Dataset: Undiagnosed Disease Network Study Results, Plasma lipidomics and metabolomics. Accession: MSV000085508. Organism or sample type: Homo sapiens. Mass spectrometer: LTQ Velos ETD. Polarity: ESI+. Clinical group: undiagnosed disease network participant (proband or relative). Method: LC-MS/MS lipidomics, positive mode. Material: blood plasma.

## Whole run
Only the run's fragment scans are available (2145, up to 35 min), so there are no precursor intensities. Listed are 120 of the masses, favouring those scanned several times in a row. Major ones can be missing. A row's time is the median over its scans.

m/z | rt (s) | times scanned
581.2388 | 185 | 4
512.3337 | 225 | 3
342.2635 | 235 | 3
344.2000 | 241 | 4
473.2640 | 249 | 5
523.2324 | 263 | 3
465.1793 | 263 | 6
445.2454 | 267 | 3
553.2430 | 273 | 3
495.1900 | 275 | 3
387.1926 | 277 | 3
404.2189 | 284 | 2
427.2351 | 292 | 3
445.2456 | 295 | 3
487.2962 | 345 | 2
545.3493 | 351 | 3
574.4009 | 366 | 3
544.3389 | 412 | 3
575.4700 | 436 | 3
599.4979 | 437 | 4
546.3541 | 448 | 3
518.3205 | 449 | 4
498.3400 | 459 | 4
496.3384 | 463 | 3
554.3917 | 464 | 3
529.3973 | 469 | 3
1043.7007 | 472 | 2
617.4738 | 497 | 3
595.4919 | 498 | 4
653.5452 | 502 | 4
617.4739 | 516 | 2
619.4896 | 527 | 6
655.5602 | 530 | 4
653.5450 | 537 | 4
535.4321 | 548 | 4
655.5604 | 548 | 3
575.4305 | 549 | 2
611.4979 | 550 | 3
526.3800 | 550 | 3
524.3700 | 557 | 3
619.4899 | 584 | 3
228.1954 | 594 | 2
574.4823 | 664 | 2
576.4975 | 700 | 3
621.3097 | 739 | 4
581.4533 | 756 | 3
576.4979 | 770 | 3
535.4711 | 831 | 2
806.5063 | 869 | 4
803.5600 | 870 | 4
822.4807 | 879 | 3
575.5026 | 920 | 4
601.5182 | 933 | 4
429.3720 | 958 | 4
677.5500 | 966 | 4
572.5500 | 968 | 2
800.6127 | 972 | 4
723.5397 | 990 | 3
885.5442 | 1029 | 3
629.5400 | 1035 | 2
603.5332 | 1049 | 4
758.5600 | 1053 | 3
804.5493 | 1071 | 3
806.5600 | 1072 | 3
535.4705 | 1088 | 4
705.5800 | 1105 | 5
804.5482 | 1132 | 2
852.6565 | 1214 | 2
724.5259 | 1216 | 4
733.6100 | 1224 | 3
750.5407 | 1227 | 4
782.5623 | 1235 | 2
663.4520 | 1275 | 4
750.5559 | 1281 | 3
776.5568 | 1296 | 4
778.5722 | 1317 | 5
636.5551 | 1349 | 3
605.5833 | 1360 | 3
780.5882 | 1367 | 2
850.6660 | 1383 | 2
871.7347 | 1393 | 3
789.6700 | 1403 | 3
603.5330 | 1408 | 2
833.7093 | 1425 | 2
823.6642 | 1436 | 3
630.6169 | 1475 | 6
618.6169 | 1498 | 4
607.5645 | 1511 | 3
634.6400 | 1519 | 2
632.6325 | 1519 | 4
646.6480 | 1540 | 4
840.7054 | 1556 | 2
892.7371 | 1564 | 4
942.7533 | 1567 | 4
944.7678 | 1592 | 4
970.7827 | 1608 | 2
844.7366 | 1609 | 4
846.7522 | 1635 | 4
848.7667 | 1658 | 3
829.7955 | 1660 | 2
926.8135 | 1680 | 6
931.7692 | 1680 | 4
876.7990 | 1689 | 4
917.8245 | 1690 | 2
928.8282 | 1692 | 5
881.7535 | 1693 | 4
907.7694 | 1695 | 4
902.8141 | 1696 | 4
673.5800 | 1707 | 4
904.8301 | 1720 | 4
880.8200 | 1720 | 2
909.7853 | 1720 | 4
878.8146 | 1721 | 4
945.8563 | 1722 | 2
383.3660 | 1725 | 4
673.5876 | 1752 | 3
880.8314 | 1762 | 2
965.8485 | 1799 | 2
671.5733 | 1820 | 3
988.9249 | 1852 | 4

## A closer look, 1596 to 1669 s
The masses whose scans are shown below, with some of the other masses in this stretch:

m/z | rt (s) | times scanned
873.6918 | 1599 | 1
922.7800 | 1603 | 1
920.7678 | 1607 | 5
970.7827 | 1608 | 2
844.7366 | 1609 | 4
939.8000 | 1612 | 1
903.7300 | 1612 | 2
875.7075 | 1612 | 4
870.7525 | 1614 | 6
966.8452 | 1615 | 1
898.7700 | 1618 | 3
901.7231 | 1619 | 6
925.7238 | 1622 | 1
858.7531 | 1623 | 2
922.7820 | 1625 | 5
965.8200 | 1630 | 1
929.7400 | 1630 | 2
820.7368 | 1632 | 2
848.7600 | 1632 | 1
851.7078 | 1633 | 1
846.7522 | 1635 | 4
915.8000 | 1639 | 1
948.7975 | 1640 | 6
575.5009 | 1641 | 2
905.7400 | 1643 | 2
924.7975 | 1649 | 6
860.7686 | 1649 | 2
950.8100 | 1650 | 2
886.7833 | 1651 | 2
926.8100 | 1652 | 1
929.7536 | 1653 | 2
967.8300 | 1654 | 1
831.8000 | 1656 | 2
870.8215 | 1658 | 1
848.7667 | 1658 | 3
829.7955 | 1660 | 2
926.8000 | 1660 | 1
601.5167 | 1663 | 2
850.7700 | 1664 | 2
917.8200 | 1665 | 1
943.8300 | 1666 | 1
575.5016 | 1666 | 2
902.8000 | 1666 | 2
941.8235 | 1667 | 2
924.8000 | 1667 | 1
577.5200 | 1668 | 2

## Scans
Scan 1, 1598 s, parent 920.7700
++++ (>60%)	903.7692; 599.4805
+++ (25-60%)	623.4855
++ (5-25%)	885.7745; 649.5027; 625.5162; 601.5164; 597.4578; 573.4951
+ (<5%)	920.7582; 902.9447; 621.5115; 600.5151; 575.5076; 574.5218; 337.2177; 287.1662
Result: Tentative composition C59H102NO6+. A better scan would help confirm this.

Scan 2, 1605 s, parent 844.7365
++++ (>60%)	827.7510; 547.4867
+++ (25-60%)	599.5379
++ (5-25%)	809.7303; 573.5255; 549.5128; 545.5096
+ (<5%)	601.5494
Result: Tentative composition C53H98NO6+. Some main peaks are unassigned, so the spectrum may be mixed.

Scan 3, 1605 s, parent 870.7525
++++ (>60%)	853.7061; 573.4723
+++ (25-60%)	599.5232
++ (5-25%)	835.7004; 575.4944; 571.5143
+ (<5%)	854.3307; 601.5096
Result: Tentative composition C55H100NO6+. Estimated probability 0.82.
Peaks: 573.4723 = C36H63NO4+• | 599.5232 = C36H71O6+

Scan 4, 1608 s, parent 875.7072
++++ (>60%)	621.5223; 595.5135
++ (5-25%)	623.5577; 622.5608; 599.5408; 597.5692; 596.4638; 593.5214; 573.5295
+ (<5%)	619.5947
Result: Composition C55H96NaO6+; not identified further. A better scan would help confirm this.

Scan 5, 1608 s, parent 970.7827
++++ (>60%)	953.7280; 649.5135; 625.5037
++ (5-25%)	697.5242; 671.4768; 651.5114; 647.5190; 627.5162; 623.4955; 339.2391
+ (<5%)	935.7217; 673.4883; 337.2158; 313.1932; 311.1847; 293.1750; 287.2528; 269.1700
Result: Tentative composition C63H104NO6+. A better scan would help confirm this.

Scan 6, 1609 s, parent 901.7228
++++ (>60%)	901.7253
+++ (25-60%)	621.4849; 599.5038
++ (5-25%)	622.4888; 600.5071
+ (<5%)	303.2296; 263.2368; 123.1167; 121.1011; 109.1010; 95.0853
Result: Tentative composition C57H98NaO6+.
Peaks: 95.0853 = C7H11+ | 263.2368 = C18H31O+ | 303.2296 = C18H32NaO2+ | 599.5038 = C39H67O4+ | 901.7253 = C57H98NaO6+ precursor

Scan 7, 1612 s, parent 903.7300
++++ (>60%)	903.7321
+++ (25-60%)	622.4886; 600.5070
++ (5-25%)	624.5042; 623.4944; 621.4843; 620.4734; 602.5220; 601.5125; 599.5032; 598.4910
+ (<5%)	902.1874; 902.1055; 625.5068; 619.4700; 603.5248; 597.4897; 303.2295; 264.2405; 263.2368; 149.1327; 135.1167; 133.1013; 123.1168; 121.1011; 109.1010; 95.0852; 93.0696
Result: Small ions: 109.1010 C8H13+, 95.0852 C7H11+.

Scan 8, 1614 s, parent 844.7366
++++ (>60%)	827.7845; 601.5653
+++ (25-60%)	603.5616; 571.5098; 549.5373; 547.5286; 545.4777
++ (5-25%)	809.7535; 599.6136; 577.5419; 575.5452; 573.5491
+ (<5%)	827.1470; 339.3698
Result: Tentative composition C53H98NO6+. Estimated probability 0.77.
Peaks: 545.4777 = C32H65O6+ | 549.5373 = C40H69+ | 571.5098 = C38H67O3+ | 573.5491 = C38H71NO2+• | 599.6136 = C42H79O+

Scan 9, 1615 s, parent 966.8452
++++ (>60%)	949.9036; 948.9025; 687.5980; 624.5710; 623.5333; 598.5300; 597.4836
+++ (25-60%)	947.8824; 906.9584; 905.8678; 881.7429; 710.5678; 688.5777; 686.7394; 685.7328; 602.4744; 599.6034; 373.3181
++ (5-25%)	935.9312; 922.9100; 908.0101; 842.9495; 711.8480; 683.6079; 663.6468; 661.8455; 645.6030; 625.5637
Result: Tentative composition C62H112NO6+.

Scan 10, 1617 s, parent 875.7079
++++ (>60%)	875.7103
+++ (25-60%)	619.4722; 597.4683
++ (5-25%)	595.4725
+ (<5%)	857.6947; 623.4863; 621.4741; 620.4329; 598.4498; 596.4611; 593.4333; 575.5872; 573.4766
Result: Composition C55H96NaO6+; not identified further. A better scan would help confirm this.

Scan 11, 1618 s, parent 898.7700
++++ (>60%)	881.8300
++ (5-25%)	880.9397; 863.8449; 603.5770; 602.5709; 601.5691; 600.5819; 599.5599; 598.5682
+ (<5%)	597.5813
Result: Composition C57H102NO6+; not identified further. What was isolated is the M+2 isotope of that ion.

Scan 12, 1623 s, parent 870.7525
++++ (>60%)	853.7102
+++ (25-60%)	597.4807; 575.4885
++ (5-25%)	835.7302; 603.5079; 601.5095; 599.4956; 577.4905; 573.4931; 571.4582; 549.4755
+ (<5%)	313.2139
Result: Tentative composition C55H100NO6+. A better scan would help confirm this.

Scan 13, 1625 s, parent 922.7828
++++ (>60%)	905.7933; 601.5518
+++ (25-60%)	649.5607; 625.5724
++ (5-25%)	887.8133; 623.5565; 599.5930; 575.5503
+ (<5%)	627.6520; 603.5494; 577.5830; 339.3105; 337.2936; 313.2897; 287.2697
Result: Composition C59H104NO6+; not identified further. A better scan would help confirm this.

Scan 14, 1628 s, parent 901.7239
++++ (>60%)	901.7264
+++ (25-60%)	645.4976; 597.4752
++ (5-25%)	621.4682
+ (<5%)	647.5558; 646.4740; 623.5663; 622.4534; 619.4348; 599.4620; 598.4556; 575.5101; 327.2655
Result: Composition C57H98NaO6+; not identified further. A better scan would help confirm this.

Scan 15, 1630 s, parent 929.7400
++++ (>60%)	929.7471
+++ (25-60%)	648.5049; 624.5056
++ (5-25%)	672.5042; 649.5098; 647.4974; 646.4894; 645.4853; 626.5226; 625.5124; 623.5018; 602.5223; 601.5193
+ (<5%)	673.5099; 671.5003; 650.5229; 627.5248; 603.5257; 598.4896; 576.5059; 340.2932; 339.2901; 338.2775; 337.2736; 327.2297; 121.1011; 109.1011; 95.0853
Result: Small ions: 121.1011 C9H13+, 109.1011 C8H13+, 95.0853 C7H11+.

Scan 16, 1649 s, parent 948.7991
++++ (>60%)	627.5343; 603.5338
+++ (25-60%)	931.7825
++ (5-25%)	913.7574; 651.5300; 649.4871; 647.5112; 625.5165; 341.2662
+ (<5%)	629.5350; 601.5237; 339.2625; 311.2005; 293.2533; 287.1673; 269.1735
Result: Likely formula C61H102O6 ([M+NH4]+, ion C61H106NO6+). Estimated probability 0.94.
Peaks: 311.2005 = C21H27O2+ | 603.5338 = C39H71O4+ | 625.5165 = C41H69O4+ | 627.5343 = C41H71O4+ | 647.5112 = C39H69NO6+•

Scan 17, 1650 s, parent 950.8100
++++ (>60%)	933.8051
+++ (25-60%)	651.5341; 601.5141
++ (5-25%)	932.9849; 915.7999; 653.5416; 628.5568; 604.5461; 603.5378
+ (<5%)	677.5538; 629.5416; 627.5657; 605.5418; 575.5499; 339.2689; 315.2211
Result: triacylglycerol; TG 58:7; C61H104O6; [M+NH4]+.
Peaks: 603.5378 = C42H69NO+• | 604.5461 = C42H70NO+ | 651.5341 = C43H71O4+

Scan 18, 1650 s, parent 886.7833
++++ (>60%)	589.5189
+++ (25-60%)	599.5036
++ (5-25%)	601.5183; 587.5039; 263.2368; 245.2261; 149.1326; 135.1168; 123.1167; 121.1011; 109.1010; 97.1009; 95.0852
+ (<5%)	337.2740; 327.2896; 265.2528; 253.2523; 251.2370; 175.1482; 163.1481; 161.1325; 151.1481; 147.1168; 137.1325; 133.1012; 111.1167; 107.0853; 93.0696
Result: Lipid: TG 53:4 (C56H100O6, [M+NH4]+). Only the total of carbons and double bonds is known.
Peaks: 93.0696 = C7H9+ | 95.0852 = C7H11+ | 97.1009 = C7H13+ | 109.1010 = C8H13+ | 121.1011 = C9H13+ | 123.1167 = C9H15+ | 135.1168 = C10H15+ | 137.1325 = C10H17+ | 149.1326 = C11H17+ | 163.1481 = C12H19+ | 245.2261 = C18H29+ | 263.2368 = C18H31O+ | 265.2528 = C18H33O+ | 587.5039 = C38H67O4+ | 589.5189 = C38H69O4+ | 599.5036 = C39H67O4+ | 601.5183 = C39H69O4+

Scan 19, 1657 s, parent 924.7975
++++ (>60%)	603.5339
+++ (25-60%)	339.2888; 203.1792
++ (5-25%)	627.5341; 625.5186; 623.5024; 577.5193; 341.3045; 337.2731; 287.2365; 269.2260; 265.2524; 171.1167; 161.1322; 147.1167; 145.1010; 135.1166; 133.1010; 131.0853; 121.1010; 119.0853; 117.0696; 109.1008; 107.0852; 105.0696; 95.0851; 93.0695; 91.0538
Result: Level 3: TG 56:6 | C59H102O6 | [M+NH4]+. Sum composition; the individual chains are not resolved.
Peaks: 91.0538 = C7H7+ | 93.0695 = C7H9+ | 95.0851 = C7H11+ | 105.0696 = C8H9+ | 107.0852 = C8H11+ | 109.1008 = C8H13+ | 117.0696 = C9H9+ | 119.0853 = C9H11+ | 121.1010 = C9H13+ | 131.0853 = C10H11+ | 133.1010 = C10H13+ | 135.1166 = C10H15+ | 145.1010 = C11H13+ | 147.1167 = C11H15+ | 161.1322 = C12H17+ | 171.1167 = C13H15+ | 203.1792 = C15H23+ | 265.2524 = C18H33O+ | 269.2260 = C20H29+ | 287.2365 = C20H31O+ | 337.2731 = C21H37O3+ | 339.2888 = C21H39O3+ | 341.3045 = C21H41O3+ | 577.5193 = C37H69O4+ | 603.5339 = C39H71O4+ | 623.5024 = C41H67O4+ | 625.5186 = C41H69O4+ | 627.5341 = C41H71O4+

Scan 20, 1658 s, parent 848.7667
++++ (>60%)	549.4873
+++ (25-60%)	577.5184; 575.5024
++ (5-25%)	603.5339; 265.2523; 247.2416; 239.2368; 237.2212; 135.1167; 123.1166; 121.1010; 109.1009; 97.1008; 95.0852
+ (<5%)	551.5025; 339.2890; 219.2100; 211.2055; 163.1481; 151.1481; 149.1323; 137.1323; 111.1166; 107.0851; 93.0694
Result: Level 3: TG 50:2 | C53H98O6 | [M+NH4]+.
Peaks: 95.0852 = C7H11+ | 97.1008 = C7H13+ | 109.1009 = C8H13+ | 111.1166 = C8H15+ | 121.1010 = C9H13+ | 123.1166 = C9H15+ | 135.1167 = C10H15+ | 137.1323 = C10H17+ | 149.1323 = C11H17+ | 237.2212 = C16H29O+ | 239.2368 = C16H31O+ | 247.2416 = C18H31+ | 265.2523 = C18H33O+ | 549.4873 = C35H65O4+ | 575.5024 = C37H67O4+ | 577.5184 = C37H69O4+ | 603.5339 = C39H71O4+

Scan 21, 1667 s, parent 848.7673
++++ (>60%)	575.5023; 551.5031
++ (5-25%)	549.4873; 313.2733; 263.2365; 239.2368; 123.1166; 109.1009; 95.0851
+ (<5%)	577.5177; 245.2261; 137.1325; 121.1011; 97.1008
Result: [M+NH4]+ of TG 50:2, C53H98O6 (rule-based lipid annotation).
Peaks: 95.0851 = C7H11+ | 109.1009 = C8H13+ | 123.1166 = C9H15+ | 239.2368 = C16H31O+ | 263.2365 = C18H31O+ | 313.2733 = C19H37O3+ | 549.4873 = C35H65O4+ | 551.5031 = C35H67O4+ | 575.5023 = C37H67O4+

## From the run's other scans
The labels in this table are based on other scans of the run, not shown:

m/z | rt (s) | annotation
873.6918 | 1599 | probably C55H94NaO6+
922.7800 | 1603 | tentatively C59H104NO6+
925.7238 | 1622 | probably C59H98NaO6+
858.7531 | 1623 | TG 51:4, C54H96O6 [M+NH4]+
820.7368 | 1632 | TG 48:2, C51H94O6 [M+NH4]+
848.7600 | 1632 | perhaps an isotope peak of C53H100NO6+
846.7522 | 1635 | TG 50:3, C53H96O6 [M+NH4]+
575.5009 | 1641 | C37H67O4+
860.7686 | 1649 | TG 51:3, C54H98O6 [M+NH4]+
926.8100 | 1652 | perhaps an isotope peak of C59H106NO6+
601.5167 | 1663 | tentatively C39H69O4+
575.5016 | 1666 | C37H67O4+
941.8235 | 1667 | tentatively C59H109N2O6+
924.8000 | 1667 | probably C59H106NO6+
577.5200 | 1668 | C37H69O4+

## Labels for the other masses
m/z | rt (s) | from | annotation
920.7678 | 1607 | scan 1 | tentatively C59H102NO6+
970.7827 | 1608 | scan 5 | tentatively C63H104NO6+
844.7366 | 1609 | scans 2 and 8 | tentatively C53H98NO6+ (the spectrum may be mixed)
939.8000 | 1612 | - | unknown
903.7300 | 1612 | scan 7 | unknown
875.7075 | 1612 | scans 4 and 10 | probably C55H96NaO6+
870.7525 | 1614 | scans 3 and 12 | tentatively C55H100NO6+
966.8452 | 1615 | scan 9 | tentatively C62H112NO6+
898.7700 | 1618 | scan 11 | perhaps an isotope peak of C57H102NO6+
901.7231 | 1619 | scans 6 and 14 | tentatively C57H98NaO6+
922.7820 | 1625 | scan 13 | probably C59H104NO6+
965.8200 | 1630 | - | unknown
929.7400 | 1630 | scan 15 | unknown
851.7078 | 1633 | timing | probably [M+Na]+ of the molecule that gives 846.7522 (TG 50:3)
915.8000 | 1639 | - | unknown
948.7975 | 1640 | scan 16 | probably C61H102O6 [M+NH4]+
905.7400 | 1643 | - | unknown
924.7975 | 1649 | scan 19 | TG 56:6, C59H102O6 [M+NH4]+
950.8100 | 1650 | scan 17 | TG 58:7, C61H104O6 [M+NH4]+
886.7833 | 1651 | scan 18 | TG 53:4, C56H100O6 [M+NH4]+
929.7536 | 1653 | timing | probably [M+Na]+ of the molecule that gives 924.7975 (TG 56:6)
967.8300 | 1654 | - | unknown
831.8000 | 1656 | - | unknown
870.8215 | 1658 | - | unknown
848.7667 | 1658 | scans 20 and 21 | TG 50:2, C53H98O6 [M+NH4]+
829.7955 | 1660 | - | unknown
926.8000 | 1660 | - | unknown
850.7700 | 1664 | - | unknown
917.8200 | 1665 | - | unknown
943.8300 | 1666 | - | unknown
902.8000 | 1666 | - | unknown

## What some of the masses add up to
- At 1635 s, 2 masses probably come from one molecule, TG 50:3 (C53H96O6): 846.7522 [M+NH4]+ and 851.7078 [M+Na]+.
- At 1649 s, 2 masses probably come from one molecule, TG 56:6 (C59H102O6): 924.7975 [M+NH4]+ and 929.7536 [M+Na]+.